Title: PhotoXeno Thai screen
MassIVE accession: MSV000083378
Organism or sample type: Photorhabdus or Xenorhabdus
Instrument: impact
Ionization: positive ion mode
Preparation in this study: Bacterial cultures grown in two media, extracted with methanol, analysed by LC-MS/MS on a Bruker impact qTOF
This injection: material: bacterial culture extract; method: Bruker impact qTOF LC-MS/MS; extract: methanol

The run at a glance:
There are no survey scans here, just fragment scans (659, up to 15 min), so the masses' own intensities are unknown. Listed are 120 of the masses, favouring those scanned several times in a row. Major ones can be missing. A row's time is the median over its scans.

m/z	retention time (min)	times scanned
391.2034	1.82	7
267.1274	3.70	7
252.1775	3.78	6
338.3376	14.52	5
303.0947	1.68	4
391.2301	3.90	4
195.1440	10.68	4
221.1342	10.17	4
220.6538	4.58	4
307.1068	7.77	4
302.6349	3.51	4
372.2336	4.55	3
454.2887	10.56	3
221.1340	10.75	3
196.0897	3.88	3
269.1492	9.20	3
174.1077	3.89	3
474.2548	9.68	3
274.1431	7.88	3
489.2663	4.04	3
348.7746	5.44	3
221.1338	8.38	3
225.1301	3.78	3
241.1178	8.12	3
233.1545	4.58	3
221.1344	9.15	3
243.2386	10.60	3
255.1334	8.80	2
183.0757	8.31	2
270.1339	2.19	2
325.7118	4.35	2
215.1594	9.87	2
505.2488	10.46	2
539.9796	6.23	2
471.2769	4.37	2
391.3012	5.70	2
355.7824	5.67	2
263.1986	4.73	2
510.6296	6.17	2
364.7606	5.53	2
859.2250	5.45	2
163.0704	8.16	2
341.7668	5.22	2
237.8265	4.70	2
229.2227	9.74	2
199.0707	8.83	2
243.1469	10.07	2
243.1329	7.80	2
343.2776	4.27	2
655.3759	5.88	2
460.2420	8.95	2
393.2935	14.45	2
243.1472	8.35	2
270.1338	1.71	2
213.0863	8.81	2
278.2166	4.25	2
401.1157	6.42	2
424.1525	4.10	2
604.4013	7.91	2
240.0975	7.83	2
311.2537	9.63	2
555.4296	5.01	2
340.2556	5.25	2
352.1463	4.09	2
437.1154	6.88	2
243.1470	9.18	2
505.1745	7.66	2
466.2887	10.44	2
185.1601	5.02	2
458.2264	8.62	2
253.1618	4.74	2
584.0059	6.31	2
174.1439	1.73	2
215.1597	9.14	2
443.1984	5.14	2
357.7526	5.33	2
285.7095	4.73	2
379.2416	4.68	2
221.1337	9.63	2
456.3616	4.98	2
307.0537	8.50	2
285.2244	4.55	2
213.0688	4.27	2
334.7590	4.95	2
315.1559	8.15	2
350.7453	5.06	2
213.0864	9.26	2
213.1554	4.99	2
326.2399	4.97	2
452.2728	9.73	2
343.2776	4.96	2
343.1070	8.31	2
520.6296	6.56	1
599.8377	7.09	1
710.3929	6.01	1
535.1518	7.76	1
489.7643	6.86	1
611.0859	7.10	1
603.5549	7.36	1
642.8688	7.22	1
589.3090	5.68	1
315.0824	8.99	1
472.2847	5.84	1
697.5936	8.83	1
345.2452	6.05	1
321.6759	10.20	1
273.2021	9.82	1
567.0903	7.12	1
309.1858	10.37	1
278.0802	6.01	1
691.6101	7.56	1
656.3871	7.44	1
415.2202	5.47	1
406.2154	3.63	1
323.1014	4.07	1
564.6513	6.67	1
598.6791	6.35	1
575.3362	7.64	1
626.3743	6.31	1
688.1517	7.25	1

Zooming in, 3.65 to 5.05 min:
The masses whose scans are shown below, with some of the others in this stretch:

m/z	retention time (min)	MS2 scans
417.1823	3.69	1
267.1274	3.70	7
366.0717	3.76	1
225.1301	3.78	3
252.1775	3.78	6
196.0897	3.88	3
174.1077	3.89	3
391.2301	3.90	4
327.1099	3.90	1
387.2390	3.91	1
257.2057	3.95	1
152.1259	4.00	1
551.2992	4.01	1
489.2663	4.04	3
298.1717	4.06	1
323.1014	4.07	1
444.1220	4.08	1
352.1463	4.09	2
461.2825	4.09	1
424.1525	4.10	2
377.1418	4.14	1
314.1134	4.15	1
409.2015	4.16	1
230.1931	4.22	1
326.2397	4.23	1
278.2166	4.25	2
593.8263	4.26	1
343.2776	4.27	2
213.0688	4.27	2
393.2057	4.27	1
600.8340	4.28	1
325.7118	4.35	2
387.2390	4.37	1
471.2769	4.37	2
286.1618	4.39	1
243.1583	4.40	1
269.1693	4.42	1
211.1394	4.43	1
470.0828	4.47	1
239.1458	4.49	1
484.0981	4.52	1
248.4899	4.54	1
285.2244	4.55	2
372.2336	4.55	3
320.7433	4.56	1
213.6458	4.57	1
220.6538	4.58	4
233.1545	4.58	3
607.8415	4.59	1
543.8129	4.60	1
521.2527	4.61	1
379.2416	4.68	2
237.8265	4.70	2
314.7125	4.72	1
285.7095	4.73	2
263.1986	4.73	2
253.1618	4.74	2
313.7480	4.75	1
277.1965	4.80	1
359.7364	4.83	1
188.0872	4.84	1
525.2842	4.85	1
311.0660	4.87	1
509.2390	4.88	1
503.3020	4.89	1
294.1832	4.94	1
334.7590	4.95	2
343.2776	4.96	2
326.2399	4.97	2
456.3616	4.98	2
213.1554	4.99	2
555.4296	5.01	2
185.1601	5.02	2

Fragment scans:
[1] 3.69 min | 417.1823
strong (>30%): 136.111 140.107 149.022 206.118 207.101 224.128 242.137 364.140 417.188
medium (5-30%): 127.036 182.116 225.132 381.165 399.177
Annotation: Best ion formula, uncertain: C18H29N2O9+.
Peak assignments: 417.188: C18H29N2O9+ precursor; 399.177: C18H27N2O8+ (H2O lost); 381.165: C18H25N2O7+ (2 H2O lost); 364.140: C18H22NO7+ (2 H2O + NH3 lost); 242.137: C12H20NO4+ (C6H9NO5 lost); 224.128: C12H18NO3+ (C6H11NO6 lost); 207.101: C12H15O3+; 206.118: C12H16NO2+; 182.116: C10H16NO2+; 149.022: C8H5O3+; 140.107: C8H14NO+; 136.111: C9H14N+; 127.036: C6H7O3+

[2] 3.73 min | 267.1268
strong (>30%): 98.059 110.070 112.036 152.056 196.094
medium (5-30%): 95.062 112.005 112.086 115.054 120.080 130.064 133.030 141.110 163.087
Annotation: Unknown.

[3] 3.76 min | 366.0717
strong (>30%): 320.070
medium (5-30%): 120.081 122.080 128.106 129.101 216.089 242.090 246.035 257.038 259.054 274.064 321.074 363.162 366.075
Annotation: Formula candidates: C15H16N3O6S+, score 0.70. Top candidate: [M+H]+ of C15H15N3O6S. Under C15H16N3O6S+: fragment formulas: 320.070 C14H14N3O4S+, 274.064 C13H12N3O2S+, 259.054 C13H11N2O2S+, 257.038 C13H9N2O2S+, 246.035 C12H8NO5+, 242.090 C13H12N3O2+, 120.081 C8H10N+. Mass differences fit CH2O2 to 320.070.

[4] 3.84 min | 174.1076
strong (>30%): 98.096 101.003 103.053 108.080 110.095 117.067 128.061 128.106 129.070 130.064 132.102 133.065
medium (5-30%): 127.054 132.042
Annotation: No annotation.

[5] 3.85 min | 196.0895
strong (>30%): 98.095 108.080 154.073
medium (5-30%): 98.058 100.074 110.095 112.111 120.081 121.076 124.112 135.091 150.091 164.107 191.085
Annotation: No confident match or formula.

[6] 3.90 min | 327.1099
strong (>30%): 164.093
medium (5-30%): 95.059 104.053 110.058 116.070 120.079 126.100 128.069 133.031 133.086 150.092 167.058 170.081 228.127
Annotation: Low-mass fragments fit 116.070 C5H10NO2+.

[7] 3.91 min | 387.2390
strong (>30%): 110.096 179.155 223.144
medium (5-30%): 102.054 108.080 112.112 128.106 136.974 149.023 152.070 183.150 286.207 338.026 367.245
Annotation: Low-mass fragments fit 112.112 C7H14N+, 102.054 C4H8NO2+.

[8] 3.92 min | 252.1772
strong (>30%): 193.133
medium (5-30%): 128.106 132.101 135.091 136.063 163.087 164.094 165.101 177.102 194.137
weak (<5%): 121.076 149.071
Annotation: Ion C12H22N5O+, likely [M+H]+ of C12H21N5O; structure open. This scan alone may not settle the call.
Peak assignments: 193.133: C11H17N2O+ (CH5N3 lost); 165.101: C9H13N2O+ (C3H9N3 lost); 163.087: C9H11N2O+ (C3H11N3 lost); 149.071: C8H9N2O+ (C4H13N3 lost); 135.091: C8H11N2+ (C4H11N3O lost); 128.106: C7H14NO+ (C5H8N4 lost); 121.076: C7H9N2+ (C5H13N3O lost)
Structure candidates for C12H21N5O [M+H]+, most likely first: 0.15 CC(C)C1C(=O)C(CCCNC(=N)N)=NC=C1N; 0.06 CCC(C)c1ncc(CCCNC(=N)N)[nH]c1=O (in silico); 0.05 Arglecin, CC(C)Cc1ncc(CCCNC(=N)N)[nH]c1=O; 0.74 something else

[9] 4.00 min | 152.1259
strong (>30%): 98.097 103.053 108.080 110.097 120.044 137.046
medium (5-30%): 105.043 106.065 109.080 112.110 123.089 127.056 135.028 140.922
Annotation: Not annotated.

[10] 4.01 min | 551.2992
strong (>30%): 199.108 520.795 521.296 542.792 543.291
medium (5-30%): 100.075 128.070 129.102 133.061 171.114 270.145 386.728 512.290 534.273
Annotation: Mass differences fit NH3 to 534.273.

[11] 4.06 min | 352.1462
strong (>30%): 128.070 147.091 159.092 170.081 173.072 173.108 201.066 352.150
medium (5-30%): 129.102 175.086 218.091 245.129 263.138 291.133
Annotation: [M+H]+ of C16H21N3O6; best candidate, uncertain: Cc1cc2nc(C(N)=O)c(=O)n(CC(O)C(O)C(O)CO)c2cc1C.
Peak assignments: 352.150: C16H22N3O6+ precursor; 291.133: C15H19N2O4+ (CH3NO2 lost); 263.138: C14H19N2O3+ (C2H3NO3 lost); 245.129: C14H17N2O2+ (C2H5NO4 lost); 218.091: C11H12N3O2+ (C5H10O4 lost); 201.066: C11H9N2O2+ (C5H13NO4 lost); 175.086: C10H11N2O+ (C6H11NO5 lost); 173.108: C11H13N2+ (C5H9NO6 lost); 173.072: C10H9N2O+ (C6H13NO5 lost); 170.081: C8H12NO3+ (C8H10N2O3 lost); 159.092: C10H11N2+ (C6H11NO6 lost); 147.091: C9H11N2+; 129.102: C6H13N2O+; 128.070: C6H10NO2+
Structure candidates for C16H21N3O6 [M+H]+, most likely first: 0.58 Cc1cc2nc(C(N)=O)c(=O)n(CC(O)C(O)C(O)CO)c2cc1C; 0.08 Cc1ccc2nc(C(N)=O)c(=O)n(CC(O)C(O)C(O)CO)c2c1C; 0.34 something else

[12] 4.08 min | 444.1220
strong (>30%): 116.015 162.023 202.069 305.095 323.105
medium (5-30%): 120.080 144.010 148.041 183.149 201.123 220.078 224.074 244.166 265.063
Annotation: Best ion formula, uncertain: C18H26N3O6S2+.
Peak assignments: 201.123: C9H17N2O3+; 183.149: C10H19N2O+; 162.023: C5H8NO3S+; 148.041: C5H10NO2S+; 144.010: C5H6NO2S+; 120.080: C8H10N+; 116.015: C4H6NOS+

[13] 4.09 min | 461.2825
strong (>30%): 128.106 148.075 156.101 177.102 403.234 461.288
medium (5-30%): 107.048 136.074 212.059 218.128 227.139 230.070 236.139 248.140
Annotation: Formula candidates: C22H41N2O8+, score 0.62. Under C22H41N2O8+: assigned ions: 403.234 C20H35O8+, 248.140 C18H18N+, 227.139 C11H19N2O3+, 156.101 C8H14NO2+, 148.075 C9H10NO+, 136.074 C8H10NO+, 128.106 C7H14NO+, 107.048 C7H7O+.

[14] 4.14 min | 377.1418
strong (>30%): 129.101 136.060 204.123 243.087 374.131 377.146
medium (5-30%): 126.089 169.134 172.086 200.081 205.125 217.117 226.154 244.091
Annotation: [M+H]+ of C17H20N4O6; best candidate, uncertain: Riboflavin, Cc1cc2nc3c(=O)[nH]c(=O)nc-3n(CC(O)C(O)C(O)CO)c2cc1C. Likely class: Pteridines and derivatives.
Peak assignments: 377.146: C17H21N4O6+ precursor; 217.117: C9H17N2O4+ (C8H4N2O2 lost); 200.081: C11H10N3O+ (C6H11NO5 lost); 172.086: C10H10N3+; 169.134: C9H17N2O+; 136.060: C4H10NO4+; 129.101: C6H13N2O+
Structure candidates for C17H20N4O6 [M+H]+, most likely first: 0.58 Riboflavin, Cc1cc2nc3c(=O)[nH]c(=O)nc-3n(CC(O)C(O)C(O)CO)c2cc1C; 0.11 Cc1ccc2c(nc3c(=O)[nH]c(=O)nc-3n2CC(O)C(O)C(O)CO)c1C; 0.31 something else

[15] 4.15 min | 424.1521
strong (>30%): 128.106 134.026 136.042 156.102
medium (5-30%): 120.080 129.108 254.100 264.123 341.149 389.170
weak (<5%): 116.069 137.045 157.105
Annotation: Formula candidates: C19H26N3O6S+, score 0.18.

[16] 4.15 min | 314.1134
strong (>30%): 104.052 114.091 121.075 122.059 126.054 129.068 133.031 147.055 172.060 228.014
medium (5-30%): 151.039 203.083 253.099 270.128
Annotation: Formula candidates: C13H20N3O4S+, score 0.08.

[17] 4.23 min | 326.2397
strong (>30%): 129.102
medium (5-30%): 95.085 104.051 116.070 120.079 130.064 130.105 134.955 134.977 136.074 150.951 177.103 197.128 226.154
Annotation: Low-mass fragments fit 116.070 C5H10NO2+.

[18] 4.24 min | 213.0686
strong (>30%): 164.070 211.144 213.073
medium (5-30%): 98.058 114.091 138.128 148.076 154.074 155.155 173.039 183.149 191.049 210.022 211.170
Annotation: No confident match or formula.

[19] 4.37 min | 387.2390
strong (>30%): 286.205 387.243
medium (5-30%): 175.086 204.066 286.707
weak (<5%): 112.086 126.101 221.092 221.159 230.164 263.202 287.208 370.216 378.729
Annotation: Formula candidates: C18H35N4O3S+, score 0.17.

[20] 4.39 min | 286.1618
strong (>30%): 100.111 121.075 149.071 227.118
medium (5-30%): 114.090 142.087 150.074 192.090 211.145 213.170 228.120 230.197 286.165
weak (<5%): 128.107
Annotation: Best ion formula, uncertain: C15H20N5O+. This scan alone may not settle the call.
Peak assignments: 286.165: C15H20N5O+ precursor; 227.118: C14H15N2O+ (CH5N3 lost); 149.071: C8H9N2O+ (C7H11N3 lost); 128.107: C7H14NO+ (C8H6N4 lost); 121.075: C7H9N2+ (C8H11N3O lost); 114.090: C6H12NO+ (C9H8N4 lost); 100.111: C6H14N+ (C9H6N4O lost)

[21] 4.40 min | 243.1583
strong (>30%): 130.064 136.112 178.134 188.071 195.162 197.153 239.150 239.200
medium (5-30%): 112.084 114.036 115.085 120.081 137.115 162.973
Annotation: Mass differences fit CH2O2 to 197.153.

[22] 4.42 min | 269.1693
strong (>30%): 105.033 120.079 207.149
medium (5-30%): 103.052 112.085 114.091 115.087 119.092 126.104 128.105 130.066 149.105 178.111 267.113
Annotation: Low-mass fragments fit 115.087 C5H11N2O+.

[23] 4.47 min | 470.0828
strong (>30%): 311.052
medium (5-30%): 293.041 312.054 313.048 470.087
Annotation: Ion C19H24N3O5S3+, likely [M+H]+ of C19H23N3O5S3; structure open. Likely class: Carboxylic acids and derivatives.
Structure candidates for C19H23N3O5S3 [M+H]+, most likely first: 0.15 CC1(C(=O)O)CSC(CC(O)C2CSC(C3CS(=O)C(c4ccccc4O)=N3)N2)=N1 (in silico); 0.03 CC1(C(=O)O)CSC(CC(O)C2CSC(C3CSC(c4c(O)cccc4O)=N3)N2)=N1 (in silico); 0.82 something else

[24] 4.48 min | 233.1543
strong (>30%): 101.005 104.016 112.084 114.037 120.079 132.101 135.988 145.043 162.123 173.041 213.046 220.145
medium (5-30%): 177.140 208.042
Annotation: Unassigned.

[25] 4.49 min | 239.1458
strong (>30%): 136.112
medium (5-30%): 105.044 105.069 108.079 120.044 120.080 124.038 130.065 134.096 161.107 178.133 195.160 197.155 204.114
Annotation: Best ion formula, uncertain: C11H19N4O2+. This spectrum alone may not be enough to confirm it.
Peak assignments: 204.114: C11H14N3O+ (H2O + NH3 lost); 195.160: C10H19N4+ (CO2 lost); 178.133: C10H16N3+ (CH3NO2 lost); 161.107: C10H13N2+ (CH6N2O2 lost); 136.112: C9H14N+ (C2H5N3O2 lost); 134.096: C9H12N+ (C2H7N3O2 lost); 130.065: C9H8N+; 124.038: C6H6NO2+ (C5H13N3 lost); 120.080: C8H10N+ (C3H9N3O2 lost); 120.044: C7H6NO+ (C4H13N3O lost); 108.079: C7H10N+ (C4H9N3O2 lost); 105.069: C8H9+ (C3H10N4O2 lost); 105.044: C6H5N2+ (C5H14N2O2 lost)

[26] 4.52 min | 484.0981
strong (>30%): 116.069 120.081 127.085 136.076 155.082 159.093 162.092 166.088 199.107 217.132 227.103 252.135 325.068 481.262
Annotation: Low-mass fragments fit 116.069 C5H10NO2+.

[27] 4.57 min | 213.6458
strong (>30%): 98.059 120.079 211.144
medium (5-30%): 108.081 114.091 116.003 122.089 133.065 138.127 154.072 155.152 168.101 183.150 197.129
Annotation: Not annotated.

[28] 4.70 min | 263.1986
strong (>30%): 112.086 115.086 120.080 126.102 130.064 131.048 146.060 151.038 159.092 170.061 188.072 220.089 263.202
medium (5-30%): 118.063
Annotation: Low-mass fragments fit 115.086 C5H11N2O+.

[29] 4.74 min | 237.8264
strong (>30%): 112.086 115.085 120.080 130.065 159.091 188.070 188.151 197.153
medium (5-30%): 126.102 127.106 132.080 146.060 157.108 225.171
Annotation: Not annotated.

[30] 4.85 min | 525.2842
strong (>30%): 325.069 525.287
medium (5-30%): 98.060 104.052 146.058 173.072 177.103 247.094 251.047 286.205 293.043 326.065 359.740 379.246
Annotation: Best ion formula, uncertain: C22H46NaO12+. Another ion of the same compound would help confirm this.

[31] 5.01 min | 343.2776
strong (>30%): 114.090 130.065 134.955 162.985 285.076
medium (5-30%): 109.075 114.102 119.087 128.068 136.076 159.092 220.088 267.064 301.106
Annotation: Best ion formula, uncertain: C16H35N6O2+. This scan alone may not settle the call.

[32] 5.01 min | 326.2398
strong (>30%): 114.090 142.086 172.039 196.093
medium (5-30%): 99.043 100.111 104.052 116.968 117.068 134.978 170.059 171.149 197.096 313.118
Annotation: Low-mass fragments fit 100.111 C6H14N+.

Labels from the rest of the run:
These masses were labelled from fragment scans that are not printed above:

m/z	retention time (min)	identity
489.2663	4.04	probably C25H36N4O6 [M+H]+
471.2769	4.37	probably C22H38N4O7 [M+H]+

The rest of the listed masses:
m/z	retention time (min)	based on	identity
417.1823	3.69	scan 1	tentatively C18H29N2O9+
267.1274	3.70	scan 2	no label
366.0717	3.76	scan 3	no label
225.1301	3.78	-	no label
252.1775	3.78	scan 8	probably C12H21N5O [M+H]+
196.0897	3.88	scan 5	no label
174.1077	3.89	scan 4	no label
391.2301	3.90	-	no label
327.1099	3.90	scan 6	no label
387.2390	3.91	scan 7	no label
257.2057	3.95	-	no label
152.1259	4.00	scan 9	no label
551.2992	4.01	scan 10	no label
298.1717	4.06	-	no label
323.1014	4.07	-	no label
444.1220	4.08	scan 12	tentatively C18H26N3O6S2+
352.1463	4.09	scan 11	tentatively Cc1cc2nc(C(N)=O)c(=O)n(CC(O)C(O)C(O)CO)c2cc1C, C16H21N3O6 [M+H]+
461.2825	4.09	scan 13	no label
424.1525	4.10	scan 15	no label
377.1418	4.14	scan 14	tentatively Riboflavin, C17H20N4O6 [M+H]+
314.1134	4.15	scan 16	no label
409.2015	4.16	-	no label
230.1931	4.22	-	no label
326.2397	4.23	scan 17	no label
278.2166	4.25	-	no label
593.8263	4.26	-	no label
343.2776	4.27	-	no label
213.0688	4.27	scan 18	no label
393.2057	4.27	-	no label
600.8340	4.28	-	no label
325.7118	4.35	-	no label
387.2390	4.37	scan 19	no label
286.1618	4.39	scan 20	tentatively C15H20N5O+
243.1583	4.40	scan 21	no label
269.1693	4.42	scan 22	no label
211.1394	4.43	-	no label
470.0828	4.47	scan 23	probably C19H23N3O5S3 [M+H]+
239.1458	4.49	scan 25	tentatively C11H19N4O2+
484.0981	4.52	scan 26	no label
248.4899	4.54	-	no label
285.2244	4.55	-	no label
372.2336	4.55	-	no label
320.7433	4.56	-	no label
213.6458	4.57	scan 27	no label
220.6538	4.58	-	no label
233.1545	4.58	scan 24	no label
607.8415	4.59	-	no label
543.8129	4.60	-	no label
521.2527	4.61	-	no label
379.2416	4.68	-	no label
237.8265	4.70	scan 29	no label
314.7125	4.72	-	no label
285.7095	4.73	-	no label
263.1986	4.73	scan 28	no label
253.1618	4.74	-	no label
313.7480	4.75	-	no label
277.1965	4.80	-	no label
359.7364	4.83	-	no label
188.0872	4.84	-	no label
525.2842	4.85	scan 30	tentatively C22H46NaO12+
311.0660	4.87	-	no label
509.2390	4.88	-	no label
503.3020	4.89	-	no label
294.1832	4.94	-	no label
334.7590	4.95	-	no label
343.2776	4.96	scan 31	tentatively C16H35N6O2+
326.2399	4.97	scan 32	no label
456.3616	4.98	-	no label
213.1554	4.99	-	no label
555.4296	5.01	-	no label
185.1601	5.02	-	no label